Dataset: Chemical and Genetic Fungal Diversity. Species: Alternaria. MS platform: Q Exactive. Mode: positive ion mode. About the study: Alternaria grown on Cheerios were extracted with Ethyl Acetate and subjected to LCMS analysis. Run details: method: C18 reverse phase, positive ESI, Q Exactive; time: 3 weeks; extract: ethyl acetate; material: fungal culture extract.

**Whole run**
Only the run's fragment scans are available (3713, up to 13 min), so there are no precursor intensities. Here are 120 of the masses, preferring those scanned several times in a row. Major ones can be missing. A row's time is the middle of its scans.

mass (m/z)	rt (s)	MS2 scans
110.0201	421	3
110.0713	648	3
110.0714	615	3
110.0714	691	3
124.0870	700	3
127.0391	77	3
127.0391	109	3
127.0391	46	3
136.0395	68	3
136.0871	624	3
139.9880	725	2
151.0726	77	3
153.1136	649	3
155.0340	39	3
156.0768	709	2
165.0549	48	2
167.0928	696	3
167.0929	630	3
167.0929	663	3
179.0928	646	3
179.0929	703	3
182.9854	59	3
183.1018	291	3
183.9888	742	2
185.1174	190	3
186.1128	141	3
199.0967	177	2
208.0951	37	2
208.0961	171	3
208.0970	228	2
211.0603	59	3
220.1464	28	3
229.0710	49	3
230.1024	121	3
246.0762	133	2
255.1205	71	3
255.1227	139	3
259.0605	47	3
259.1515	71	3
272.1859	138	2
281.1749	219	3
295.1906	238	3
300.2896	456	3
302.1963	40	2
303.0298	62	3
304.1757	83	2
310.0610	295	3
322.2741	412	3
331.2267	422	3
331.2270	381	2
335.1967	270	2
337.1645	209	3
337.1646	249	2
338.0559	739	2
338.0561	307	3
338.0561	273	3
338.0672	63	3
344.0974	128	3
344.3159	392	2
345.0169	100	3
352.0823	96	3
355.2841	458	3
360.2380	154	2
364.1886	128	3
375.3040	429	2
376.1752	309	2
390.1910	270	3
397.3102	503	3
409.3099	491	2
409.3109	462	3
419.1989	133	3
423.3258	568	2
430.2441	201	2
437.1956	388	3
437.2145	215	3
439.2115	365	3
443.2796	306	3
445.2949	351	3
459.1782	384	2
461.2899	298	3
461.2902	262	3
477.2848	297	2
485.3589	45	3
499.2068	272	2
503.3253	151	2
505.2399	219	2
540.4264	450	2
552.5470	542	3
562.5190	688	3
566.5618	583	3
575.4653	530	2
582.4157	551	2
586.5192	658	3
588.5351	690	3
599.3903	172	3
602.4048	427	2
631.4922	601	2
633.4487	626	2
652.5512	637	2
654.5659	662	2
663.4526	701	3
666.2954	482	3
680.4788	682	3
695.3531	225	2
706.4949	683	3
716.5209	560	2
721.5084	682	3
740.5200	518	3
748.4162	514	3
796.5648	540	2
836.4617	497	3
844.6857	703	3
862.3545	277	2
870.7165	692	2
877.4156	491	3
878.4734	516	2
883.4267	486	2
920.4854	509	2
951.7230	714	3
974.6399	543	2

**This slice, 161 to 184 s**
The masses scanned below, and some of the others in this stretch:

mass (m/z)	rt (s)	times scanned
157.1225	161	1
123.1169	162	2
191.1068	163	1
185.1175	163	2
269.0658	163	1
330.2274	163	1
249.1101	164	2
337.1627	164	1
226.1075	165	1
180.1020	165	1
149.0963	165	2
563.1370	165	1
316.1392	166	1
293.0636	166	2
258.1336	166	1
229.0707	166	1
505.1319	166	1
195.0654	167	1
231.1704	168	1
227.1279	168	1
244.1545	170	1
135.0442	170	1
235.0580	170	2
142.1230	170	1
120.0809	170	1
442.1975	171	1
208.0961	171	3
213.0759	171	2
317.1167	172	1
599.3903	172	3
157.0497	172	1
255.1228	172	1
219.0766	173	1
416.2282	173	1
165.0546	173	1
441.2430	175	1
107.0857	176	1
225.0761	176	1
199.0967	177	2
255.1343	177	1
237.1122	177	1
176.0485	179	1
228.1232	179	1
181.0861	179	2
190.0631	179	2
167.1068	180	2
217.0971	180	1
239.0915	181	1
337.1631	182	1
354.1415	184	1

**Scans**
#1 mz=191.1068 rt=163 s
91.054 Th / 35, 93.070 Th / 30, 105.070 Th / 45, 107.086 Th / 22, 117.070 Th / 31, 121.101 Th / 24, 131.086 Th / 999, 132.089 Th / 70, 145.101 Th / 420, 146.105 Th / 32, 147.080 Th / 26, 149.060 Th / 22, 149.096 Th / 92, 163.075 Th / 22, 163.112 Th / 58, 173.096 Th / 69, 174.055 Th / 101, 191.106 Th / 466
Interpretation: The ion is C12H15O2+. (p = 1.00).
Peaks: 105.070: C8H9+ (loss of C4H6O2); 131.086: C10H11+ (loss of C2H4O2); 145.101: C11H13+ (loss of CH2O2); 149.096: C10H13O+ (loss of C2H2O); 163.112: C11H15O+ (loss of CO); 173.096: C12H13O+ (loss of H2O); 191.106: precursor

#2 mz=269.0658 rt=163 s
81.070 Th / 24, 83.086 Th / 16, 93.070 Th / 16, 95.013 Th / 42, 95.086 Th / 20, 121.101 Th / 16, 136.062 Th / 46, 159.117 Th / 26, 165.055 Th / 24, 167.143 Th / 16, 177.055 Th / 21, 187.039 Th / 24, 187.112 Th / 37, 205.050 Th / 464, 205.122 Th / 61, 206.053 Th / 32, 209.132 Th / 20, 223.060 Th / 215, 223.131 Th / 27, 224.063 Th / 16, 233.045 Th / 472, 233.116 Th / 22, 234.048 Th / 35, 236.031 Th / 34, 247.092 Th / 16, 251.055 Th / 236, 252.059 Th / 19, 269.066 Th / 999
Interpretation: Ion C12H13O7+, likely [M+H]+ of C12H12O7; structure open. (p = 0.81).
Peaks: 81.070: C6H9+; 95.013: C5H3O2+; 165.055: C9H9O3+; 177.055: C10H9O3+ (loss of C2H4O4); 187.039: C11H7O3+; 205.050: C11H9O4+ (loss of CH2O2 + H2O); 223.060: C11H11O5+ (loss of CH2O2); 233.045: C12H9O5+ (loss of 2 H2O); 251.055: C12H11O6+ (loss of H2O); 269.066: precursor

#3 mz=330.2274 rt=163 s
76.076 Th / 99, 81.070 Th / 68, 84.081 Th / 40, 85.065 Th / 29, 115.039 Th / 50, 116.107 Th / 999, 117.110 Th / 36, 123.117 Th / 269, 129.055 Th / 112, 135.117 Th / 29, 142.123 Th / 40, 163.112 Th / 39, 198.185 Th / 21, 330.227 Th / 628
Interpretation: Ion C17H32NO5+, likely [M+H]+ of C17H31NO5; structure open. (p = 0.95). Class: Fatty Acyls.
Structure candidates for C17H31NO5 [M+H]+, most likely first: COCCN1C(C)(C)CC(OC(=O)CCCC(=O)O)CC1(C)C (in silico), p=0.09; COCCN1C(C)(C)CC(OC(=O)CCC(=O)OC)CC1(C)C (in silico), p=0.06; something else, p=0.85
Peaks: 76.076: C3H10NO+; 81.070: C6H9+; 84.081: C5H10N+; 115.039: C5H7O3+; 116.107: C6H14NO+; 123.117: C9H15+; 129.055: C6H9O3+; 142.123: C8H16NO+; 330.227: precursor

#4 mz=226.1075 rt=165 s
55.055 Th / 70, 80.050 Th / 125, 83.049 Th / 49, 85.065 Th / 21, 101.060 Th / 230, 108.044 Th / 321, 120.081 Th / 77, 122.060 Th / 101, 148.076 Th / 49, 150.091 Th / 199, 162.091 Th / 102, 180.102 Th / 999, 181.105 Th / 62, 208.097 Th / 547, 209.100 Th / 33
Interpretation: Ion C11H16NO4+, likely [M+H]+ of C11H15NO4; structure open. (p = 1.00).
Structure candidates for C11H15NO4 [M+H]+, most likely first: 5-[2-formyl-5-(hydroxymethyl)pyrrol-1-yl]pentanoic acid, O=Cc1ccc(CO)n1CCCCC(=O)O (in silico), p=0.11; something else, p=0.89
Peaks: 55.055: C4H7+; 80.050: C5H6N+; 83.049: C5H7O+; 101.060: C5H9O2+; 108.044: C6H6NO+; 120.081: C8H10N+; 122.060: C7H8NO+; 148.076: C9H10NO+ (loss of C2H6O3); 150.091: C9H12NO+ (loss of C2H4O3); 162.091: C10H12NO+ (loss of CH2O2 + H2O); 180.102: C10H14NO2+ (loss of CH2O2); 208.097: C11H14NO3+ (loss of H2O)

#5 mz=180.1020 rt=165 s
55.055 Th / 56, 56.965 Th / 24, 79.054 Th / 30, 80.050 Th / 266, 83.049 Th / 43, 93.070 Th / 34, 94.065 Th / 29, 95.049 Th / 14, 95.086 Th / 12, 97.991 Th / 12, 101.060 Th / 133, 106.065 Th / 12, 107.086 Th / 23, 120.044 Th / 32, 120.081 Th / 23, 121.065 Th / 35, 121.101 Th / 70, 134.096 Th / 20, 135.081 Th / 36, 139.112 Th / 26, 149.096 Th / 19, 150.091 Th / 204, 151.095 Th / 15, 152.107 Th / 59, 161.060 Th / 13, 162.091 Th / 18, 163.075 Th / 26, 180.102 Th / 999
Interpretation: The ion is C10H14NO2+. (p = 0.99).
Peaks: 55.055: C4H7+; 79.054: C6H7+; 80.050: C5H6N+; 83.049: C5H7O+ (loss of C5H7NO); 93.070: C7H9+ (loss of C3H5NO2); 94.065: C6H8N+ (loss of C4H6O2); 95.049: C6H7O+ (loss of C4H7NO); 95.086: C7H11+ (loss of C3H3NO2); 101.060: C5H9O2+ (loss of C5H5N); 106.065: C7H8N+ (loss of C3H6O2); 107.086: C8H11+ (loss of C2H3NO2); 120.044: C7H6NO+ (loss of C3H8O); 120.081: C8H10N+ (loss of C2H4O2); 121.065: C8H9O+ (loss of C2H5NO); 134.096: C9H12N+ (loss of CH2O2); 135.081: C9H11O+ (loss of CH3NO); 150.091: C9H12NO+ (loss of CH2O); 152.107: C9H14NO+ (loss of CO); 162.091: C10H12NO+ (loss of H2O); 163.075: C10H11O2+ (loss of NH3); 180.102: precursor

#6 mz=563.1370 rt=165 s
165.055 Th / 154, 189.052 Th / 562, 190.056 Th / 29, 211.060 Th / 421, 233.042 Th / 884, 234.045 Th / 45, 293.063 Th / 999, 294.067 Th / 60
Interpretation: The ion is C24H28NaO14+. (p = 0.98).
Peaks: 165.055: C9H9O3+; 189.052: C9H10NaO3+; 211.060: C10H11O5+; 233.042: C10H10NaO5+; 293.063: C12H14NaO7+

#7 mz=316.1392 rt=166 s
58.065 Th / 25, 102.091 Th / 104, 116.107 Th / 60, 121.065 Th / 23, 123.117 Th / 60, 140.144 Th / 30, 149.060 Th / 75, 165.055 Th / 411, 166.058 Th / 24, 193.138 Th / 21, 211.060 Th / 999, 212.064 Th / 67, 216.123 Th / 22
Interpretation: Ion C14H22NO7+, likely [M+NH4]+ of C14H18O7; structure open. (p = 0.90).
Peaks: 123.117: C9H15+; 149.060: C9H9O2+; 165.055: C9H9O3+; 211.060: C10H11O5+

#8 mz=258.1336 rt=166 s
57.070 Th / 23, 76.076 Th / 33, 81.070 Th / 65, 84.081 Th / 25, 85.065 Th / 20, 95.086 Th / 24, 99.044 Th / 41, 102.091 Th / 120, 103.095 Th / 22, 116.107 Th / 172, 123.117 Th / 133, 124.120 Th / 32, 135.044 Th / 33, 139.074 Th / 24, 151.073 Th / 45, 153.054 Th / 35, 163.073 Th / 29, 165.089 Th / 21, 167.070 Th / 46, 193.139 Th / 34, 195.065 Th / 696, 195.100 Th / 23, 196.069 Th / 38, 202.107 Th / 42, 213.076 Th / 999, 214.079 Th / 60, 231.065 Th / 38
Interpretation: Ion C12H20NO5+, likely [M+NH4]+ of C12H16O5; structure open. (p = 0.95).
Peaks: 81.070: C6H9+; 99.044: C5H7O2+; 123.117: C9H15+; 167.070: C9H11O3+ (loss of C3H9NO2); 195.065: C10H11O4+; 202.107: C9H16NO4+ (loss of C3H4O); 213.076: C10H13O5+ (loss of C2H7N)

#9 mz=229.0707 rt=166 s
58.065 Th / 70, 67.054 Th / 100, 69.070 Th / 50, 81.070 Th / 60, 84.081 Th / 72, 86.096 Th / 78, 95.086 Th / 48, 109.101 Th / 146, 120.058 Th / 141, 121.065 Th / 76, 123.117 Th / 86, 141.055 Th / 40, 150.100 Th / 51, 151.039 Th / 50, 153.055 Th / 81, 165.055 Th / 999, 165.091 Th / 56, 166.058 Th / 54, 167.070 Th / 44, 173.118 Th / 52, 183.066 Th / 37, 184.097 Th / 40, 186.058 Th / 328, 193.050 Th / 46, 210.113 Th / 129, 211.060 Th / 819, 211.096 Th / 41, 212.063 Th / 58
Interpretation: Ion C10H13O6+, likely [M+H]+ of C10H12O6; structure open. (p = 0.94).
Peaks: 67.054: C5H7+; 69.070: C5H9+; 81.070: C6H9+; 95.086: C7H11+; 120.058: C8H8O+•; 121.065: C8H9O+; 141.055: C7H9O3+ (loss of C3H4O3); 151.039: C8H7O3+ (loss of C2H6O3); 153.055: C8H9O3+ (loss of C2H4O3); 165.055: C9H9O3+ (loss of CH2O2 + H2O); 167.070: C9H11O3+ (loss of CH2O3); 193.050: C10H9O4+ (loss of 2 H2O); 211.060: C10H11O5+ (loss of H2O)

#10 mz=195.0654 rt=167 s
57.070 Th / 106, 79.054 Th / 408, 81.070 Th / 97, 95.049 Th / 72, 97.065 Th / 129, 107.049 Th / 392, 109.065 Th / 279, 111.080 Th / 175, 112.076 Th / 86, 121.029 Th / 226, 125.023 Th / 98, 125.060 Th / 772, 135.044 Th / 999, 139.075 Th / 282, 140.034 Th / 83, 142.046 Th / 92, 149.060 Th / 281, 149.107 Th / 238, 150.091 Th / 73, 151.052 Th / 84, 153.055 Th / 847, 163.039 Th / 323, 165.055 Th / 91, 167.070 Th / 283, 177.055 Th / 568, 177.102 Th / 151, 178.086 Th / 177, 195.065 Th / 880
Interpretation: The ion is C10H11O4+. (p = 1.00).
Peaks: 79.054: C6H7+; 81.070: C6H9+; 95.049: C6H7O+; 97.065: C6H9O+ (loss of C4H2O3); 107.049: C7H7O+ (loss of C3H4O3); 109.065: C7H9O+ (loss of C3H2O3); 111.080: C7H11O+ (loss of C3O3); 121.029: C7H5O2+ (loss of C3H6O2); 125.023: C6H5O3+ (loss of C4H6O); 125.060: C7H9O2+ (loss of C3H2O2); 135.044: C8H7O2+ (loss of C2H4O2); 139.075: C8H11O2+ (loss of C2O2); 149.060: C9H9O2+ (loss of CH2O2); 153.055: C8H9O3+ (loss of C2H2O); 163.039: C9H7O3+ (loss of CH4O); 165.055: C9H9O3+ (loss of CH2O); 167.070: C9H11O3+ (loss of CO); 177.055: C10H9O3+ (loss of H2O); 195.065: precursor

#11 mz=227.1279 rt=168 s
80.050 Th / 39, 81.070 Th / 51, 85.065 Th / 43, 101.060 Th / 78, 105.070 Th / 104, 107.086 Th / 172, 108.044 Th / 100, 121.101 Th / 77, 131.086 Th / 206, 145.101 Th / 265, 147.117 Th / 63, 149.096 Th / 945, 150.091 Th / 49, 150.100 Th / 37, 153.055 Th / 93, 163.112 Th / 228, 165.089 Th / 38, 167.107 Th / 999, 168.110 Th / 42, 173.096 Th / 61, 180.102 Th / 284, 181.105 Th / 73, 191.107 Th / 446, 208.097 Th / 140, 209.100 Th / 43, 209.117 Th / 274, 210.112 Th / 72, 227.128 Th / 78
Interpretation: The ion is C12H19O4+. (p = 1.00).
Peaks: 81.070: C6H9+; 85.065: C5H9O+; 101.060: C5H9O2+; 105.070: C8H9+; 107.086: C8H11+; 131.086: C10H11+; 145.101: C11H13+; 147.117: C11H15+ (loss of CH4O4); 149.096: C10H13O+ (loss of C2H6O3); 153.055: C8H9O3+ (loss of C4H10O); 163.112: C11H15O+ (loss of CH2O2 + H2O); 167.107: C10H15O2+ (loss of C2H4O2); 173.096: C12H13O+ (loss of 3 H2O); 191.107: C12H15O2+ (loss of 2 H2O); 209.117: C12H17O3+ (loss of H2O); 227.128: precursor

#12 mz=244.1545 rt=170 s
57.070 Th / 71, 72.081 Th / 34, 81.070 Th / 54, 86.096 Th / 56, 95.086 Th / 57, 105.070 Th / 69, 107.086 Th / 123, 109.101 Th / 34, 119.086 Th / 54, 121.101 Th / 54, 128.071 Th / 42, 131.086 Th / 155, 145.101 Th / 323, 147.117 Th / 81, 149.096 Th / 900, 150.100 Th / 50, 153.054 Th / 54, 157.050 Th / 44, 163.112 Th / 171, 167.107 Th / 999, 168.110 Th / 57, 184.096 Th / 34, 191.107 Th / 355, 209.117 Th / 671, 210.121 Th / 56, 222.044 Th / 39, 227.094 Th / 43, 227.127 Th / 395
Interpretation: The ion is C12H22NO4+. (p = 1.00).
Peaks: 57.070: C4H9+; 81.070: C6H9+; 95.086: C7H11+; 105.070: C8H9+; 107.086: C8H11+; 119.086: C9H11+; 131.086: C10H11+; 145.101: C11H13+; 147.117: C11H15+; 149.096: C10H13O+; 157.050: C7H9O4+ (loss of C5H13N); 163.112: C11H15O+; 167.107: C10H15O2+ (loss of C2H7NO2); 191.107: C12H15O2+ (loss of 2 H2O + NH3); 209.117: C12H17O3+ (loss of H2O + NH3); 227.127: C12H19O4+ (loss of NH3)

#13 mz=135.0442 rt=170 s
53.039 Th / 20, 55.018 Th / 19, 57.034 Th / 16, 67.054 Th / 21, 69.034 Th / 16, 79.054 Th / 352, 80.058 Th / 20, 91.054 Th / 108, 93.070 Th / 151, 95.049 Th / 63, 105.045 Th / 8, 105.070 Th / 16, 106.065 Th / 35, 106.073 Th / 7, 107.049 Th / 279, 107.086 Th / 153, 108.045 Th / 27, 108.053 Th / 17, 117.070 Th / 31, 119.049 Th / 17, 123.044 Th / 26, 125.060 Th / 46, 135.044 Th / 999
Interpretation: The ion is C8H7O2+. (p = 1.00).
Peaks: 53.039: C4H5+ (loss of C4H2O2); 55.018: C3H3O+ (loss of C5H4O); 69.034: C4H5O+ (loss of C4H2O); 79.054: C6H7+ (loss of C2O2); 91.054: C7H7+ (loss of CO2); 107.049: C7H7O+ (loss of CO); 135.044: precursor

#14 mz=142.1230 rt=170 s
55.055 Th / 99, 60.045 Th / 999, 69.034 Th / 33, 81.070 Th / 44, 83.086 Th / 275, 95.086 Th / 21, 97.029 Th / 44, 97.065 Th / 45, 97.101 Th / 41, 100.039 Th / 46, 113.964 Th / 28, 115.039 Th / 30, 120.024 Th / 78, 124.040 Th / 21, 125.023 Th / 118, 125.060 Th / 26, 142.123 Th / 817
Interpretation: Ion C8H16NO+, likely [M+H]+ of C8H15NO; structure open. (p = 0.93).
Structure candidates for C8H15NO [M+H]+, most likely first: N-Cyclohexylacetamide, CC(=O)NC1CCCCC1, p=0.47; something else, p=0.53
Peaks: 55.055: C4H7+ (loss of C4H9NO); 60.045: C2H6NO+ (loss of C6H10); 81.070: C6H9+ (loss of C2H7NO); 83.086: C6H11+ (loss of C2H5NO); 97.065: C6H9O+ (loss of C2H7N); 97.101: C7H13+ (loss of CH3NO); 142.123: precursor

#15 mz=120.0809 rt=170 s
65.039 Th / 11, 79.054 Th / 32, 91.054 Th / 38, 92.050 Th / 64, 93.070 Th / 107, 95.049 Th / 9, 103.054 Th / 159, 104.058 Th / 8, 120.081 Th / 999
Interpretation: The ion is C8H10N+. (p = 1.00).
Peaks: 65.039: C5H5+ (loss of C3H5N); 79.054: C6H7+ (loss of C2H3N); 91.054: C7H7+ (loss of CH3N); 92.050: C6H6N+ (loss of C2H4); 93.070: C7H9+ (loss of HCN); 103.054: C8H7+ (loss of NH3); 120.081: precursor

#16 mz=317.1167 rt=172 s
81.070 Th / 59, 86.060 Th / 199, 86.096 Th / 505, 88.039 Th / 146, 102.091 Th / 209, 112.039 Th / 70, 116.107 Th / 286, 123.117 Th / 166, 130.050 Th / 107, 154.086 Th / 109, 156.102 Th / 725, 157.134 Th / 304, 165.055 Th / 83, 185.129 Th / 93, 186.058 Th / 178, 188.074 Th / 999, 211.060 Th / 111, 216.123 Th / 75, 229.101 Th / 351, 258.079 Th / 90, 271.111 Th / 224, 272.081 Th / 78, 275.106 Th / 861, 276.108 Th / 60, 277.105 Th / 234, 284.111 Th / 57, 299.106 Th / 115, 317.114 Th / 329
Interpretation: Ion C13H21N2O5S+, likely [M+H]+ of C13H20N2O5S; structure open. (p = 0.93). Class: Carboxylic acids and derivatives.
Peaks: 81.070: C6H9+; 86.060: C4H8NO+; 86.096: C5H12N+; 88.039: C3H6NO2+; 102.091: C5H12NO+; 112.039: C5H6NO2+; 116.107: C6H14NO+; 123.117: C9H15+; 130.050: C5H8NO3+; 154.086: C8H12NO2+; 156.102: C8H14NO2+; 157.134: C8H17N2O+; 165.055: C9H9O3+; 185.129: C9H17N2O2+; 186.058: C8H12NO2S+; 188.074: C8H14NO2S+; 211.060: C10H11O5+; 216.123: C10H18NO4+; 229.101: C10H17N2O2S+ (loss of C3H4O3); 258.079: C11H16NO4S+ (loss of C2H5NO); 271.111: C12H19N2O3S+ (loss of CH2O2); 275.106: C11H19N2O4S+ (loss of C2H2O); 299.106: C13H19N2O4S+ (loss of H2O); 317.114: precursor

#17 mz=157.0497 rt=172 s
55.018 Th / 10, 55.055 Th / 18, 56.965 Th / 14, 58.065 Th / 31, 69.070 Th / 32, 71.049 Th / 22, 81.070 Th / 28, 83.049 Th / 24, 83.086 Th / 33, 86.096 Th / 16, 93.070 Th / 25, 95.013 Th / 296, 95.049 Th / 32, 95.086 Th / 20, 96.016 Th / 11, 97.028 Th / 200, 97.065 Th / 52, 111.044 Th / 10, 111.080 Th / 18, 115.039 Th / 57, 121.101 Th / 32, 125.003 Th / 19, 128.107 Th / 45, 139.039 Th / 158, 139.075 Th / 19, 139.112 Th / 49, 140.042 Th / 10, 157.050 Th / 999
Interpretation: The ion is C7H9O4+. (p = 1.00).
Peaks: 55.055: C4H7+; 69.070: C5H9+ (loss of C2O4); 71.049: C4H7O+ (loss of C3H2O3); 83.049: C5H7O+ (loss of C2H2O3); 95.013: C5H3O2+ (loss of C2H6O2); 95.049: C6H7O+ (loss of CH2O3); 97.028: C5H5O2+ (loss of C2H4O2); 115.039: C5H7O3+ (loss of C2H2O); 139.039: C7H7O3+ (loss of H2O); 157.050: precursor

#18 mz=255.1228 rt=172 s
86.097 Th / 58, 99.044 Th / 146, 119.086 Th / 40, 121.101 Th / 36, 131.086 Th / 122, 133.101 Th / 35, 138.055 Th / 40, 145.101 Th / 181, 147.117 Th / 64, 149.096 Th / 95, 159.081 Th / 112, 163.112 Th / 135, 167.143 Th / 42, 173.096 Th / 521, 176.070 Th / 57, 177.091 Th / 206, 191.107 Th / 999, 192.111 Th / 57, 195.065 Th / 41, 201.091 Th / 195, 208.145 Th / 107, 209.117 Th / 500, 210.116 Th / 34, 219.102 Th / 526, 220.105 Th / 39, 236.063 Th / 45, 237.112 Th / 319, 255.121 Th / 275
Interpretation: The ion is C13H19O5+. (p = 1.00).
Peaks: 99.044: C5H7O2+; 119.086: C9H11+; 131.086: C10H11+; 145.101: C11H13+; 147.117: C11H15+; 149.096: C10H13O+; 159.081: C11H11O+; 163.112: C11H15O+ (loss of C2H4O4); 167.143: C11H19O+ (loss of C2O4); 173.096: C12H13O+; 177.091: C11H13O2+ (loss of C2H6O3); 191.107: C12H15O2+ (loss of CH2O2 + H2O); 195.065: C10H11O4+ (loss of C3H8O); 201.091: C13H13O2+ (loss of 3 H2O); 209.117: C12H17O3+ (loss of CH2O2); 219.102: C13H15O3+ (loss of 2 H2O); 237.112: C13H17O4+ (loss of H2O); 255.121: precursor

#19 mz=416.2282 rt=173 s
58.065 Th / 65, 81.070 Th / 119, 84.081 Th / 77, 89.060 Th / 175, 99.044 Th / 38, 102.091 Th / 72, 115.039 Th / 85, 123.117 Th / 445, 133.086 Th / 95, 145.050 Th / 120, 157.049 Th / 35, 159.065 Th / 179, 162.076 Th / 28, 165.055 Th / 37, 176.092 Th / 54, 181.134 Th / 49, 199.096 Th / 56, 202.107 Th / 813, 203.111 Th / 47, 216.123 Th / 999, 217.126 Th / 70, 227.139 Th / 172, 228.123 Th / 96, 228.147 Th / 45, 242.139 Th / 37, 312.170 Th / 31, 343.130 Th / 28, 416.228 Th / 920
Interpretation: Ion C20H34NO8+, likely [M+H]+ of C20H33NO8; structure open. (p = 0.94).
Peaks: 58.065: C3H8N+; 81.070: C6H9+; 84.081: C5H10N+; 89.060: C4H9O2+; 102.091: C5H12NO+; 115.039: C5H7O3+; 123.117: C9H15+; 133.086: C6H13O3+; 145.050: C6H9O4+; 159.065: C7H11O4+; 176.092: C7H14NO4+; 199.096: C10H15O4+; 202.107: C9H16NO4+; 216.123: C10H18NO4+; 228.123: C11H18NO4+; 416.228: precursor

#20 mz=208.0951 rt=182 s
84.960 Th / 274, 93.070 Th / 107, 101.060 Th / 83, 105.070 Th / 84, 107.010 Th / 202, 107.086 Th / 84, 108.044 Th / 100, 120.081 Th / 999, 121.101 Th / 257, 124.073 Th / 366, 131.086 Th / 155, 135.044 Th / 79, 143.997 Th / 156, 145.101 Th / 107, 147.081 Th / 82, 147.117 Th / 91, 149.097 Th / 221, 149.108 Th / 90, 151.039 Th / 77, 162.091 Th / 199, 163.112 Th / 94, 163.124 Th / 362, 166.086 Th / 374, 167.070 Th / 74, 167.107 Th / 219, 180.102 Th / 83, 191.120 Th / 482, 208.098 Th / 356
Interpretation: Tentative composition C9H15NNaO3+. The call may need more than this one scan. (p = 0.67).
Peaks: 93.070: C7H9+; 101.060: C5H9O2+; 105.070: C8H9+; 107.010: C4H4NaO2+; 107.086: C8H11+; 108.044: C6H6NO+; 120.081: C8H10N+; 124.073: C5H11NNaO+ (loss of C4H4O2); 135.044: C8H7O2+; 166.086: C9H12NO2+; 167.070: C9H11O3+

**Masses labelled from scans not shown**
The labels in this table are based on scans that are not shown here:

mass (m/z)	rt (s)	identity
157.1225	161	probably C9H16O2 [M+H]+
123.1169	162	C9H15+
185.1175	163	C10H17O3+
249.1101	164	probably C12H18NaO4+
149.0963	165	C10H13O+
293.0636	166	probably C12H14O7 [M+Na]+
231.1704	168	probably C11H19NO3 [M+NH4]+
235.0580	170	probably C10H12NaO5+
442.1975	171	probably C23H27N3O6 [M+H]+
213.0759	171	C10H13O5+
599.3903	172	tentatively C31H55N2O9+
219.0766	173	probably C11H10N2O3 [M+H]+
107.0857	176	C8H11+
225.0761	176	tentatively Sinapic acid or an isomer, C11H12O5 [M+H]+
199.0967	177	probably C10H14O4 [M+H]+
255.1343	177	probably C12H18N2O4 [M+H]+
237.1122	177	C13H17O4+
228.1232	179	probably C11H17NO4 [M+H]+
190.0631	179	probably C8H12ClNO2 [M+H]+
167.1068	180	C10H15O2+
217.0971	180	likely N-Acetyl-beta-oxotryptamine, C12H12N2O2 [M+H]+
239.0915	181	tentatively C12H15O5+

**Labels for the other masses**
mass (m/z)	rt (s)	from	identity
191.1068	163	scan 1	C12H15O2+
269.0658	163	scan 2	probably C12H12O7 [M+H]+
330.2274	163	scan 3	probably C17H31NO5 [M+H]+
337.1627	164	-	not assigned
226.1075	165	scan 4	probably C11H15NO4 [M+H]+
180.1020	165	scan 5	C10H14NO2+
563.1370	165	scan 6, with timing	probably [2M+Na]+ of the molecule that gives 293.0636 (C12H14O7)
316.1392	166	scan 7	probably C14H18O7 [M+NH4]+
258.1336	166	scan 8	probably C12H16O5 [M+NH4]+
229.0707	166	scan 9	probably C10H12O6 [M+H]+
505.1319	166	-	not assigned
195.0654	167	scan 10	C10H11O4+
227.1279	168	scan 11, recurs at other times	C12H19O4+ (perhaps background, or a peak's tail)
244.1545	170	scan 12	C12H22NO4+
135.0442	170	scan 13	C8H7O2+
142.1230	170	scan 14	probably C8H15NO [M+H]+
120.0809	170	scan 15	C8H10N+
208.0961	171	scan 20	tentatively C9H15NNaO3+
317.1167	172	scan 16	probably C13H20N2O5S [M+H]+
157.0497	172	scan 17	C7H9O4+
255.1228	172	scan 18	C13H19O5+
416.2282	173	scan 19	probably C20H33NO8 [M+H]+
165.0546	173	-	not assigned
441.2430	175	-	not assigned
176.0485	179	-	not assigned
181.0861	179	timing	probably [M+H-H2O]+ of the molecule that gives 199.0967 (C10H14O4)
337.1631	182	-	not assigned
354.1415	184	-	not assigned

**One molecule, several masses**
- At 166 s, 2 masses probably come from one molecule, C12H14O7: 293.0636 [M+Na]+ and 563.1370 [2M+Na]+.
- At 177 s, 2 masses probably come from one molecule, C10H14O4: 199.0967 [M+H]+ and 181.0861 [M+H-H2O]+.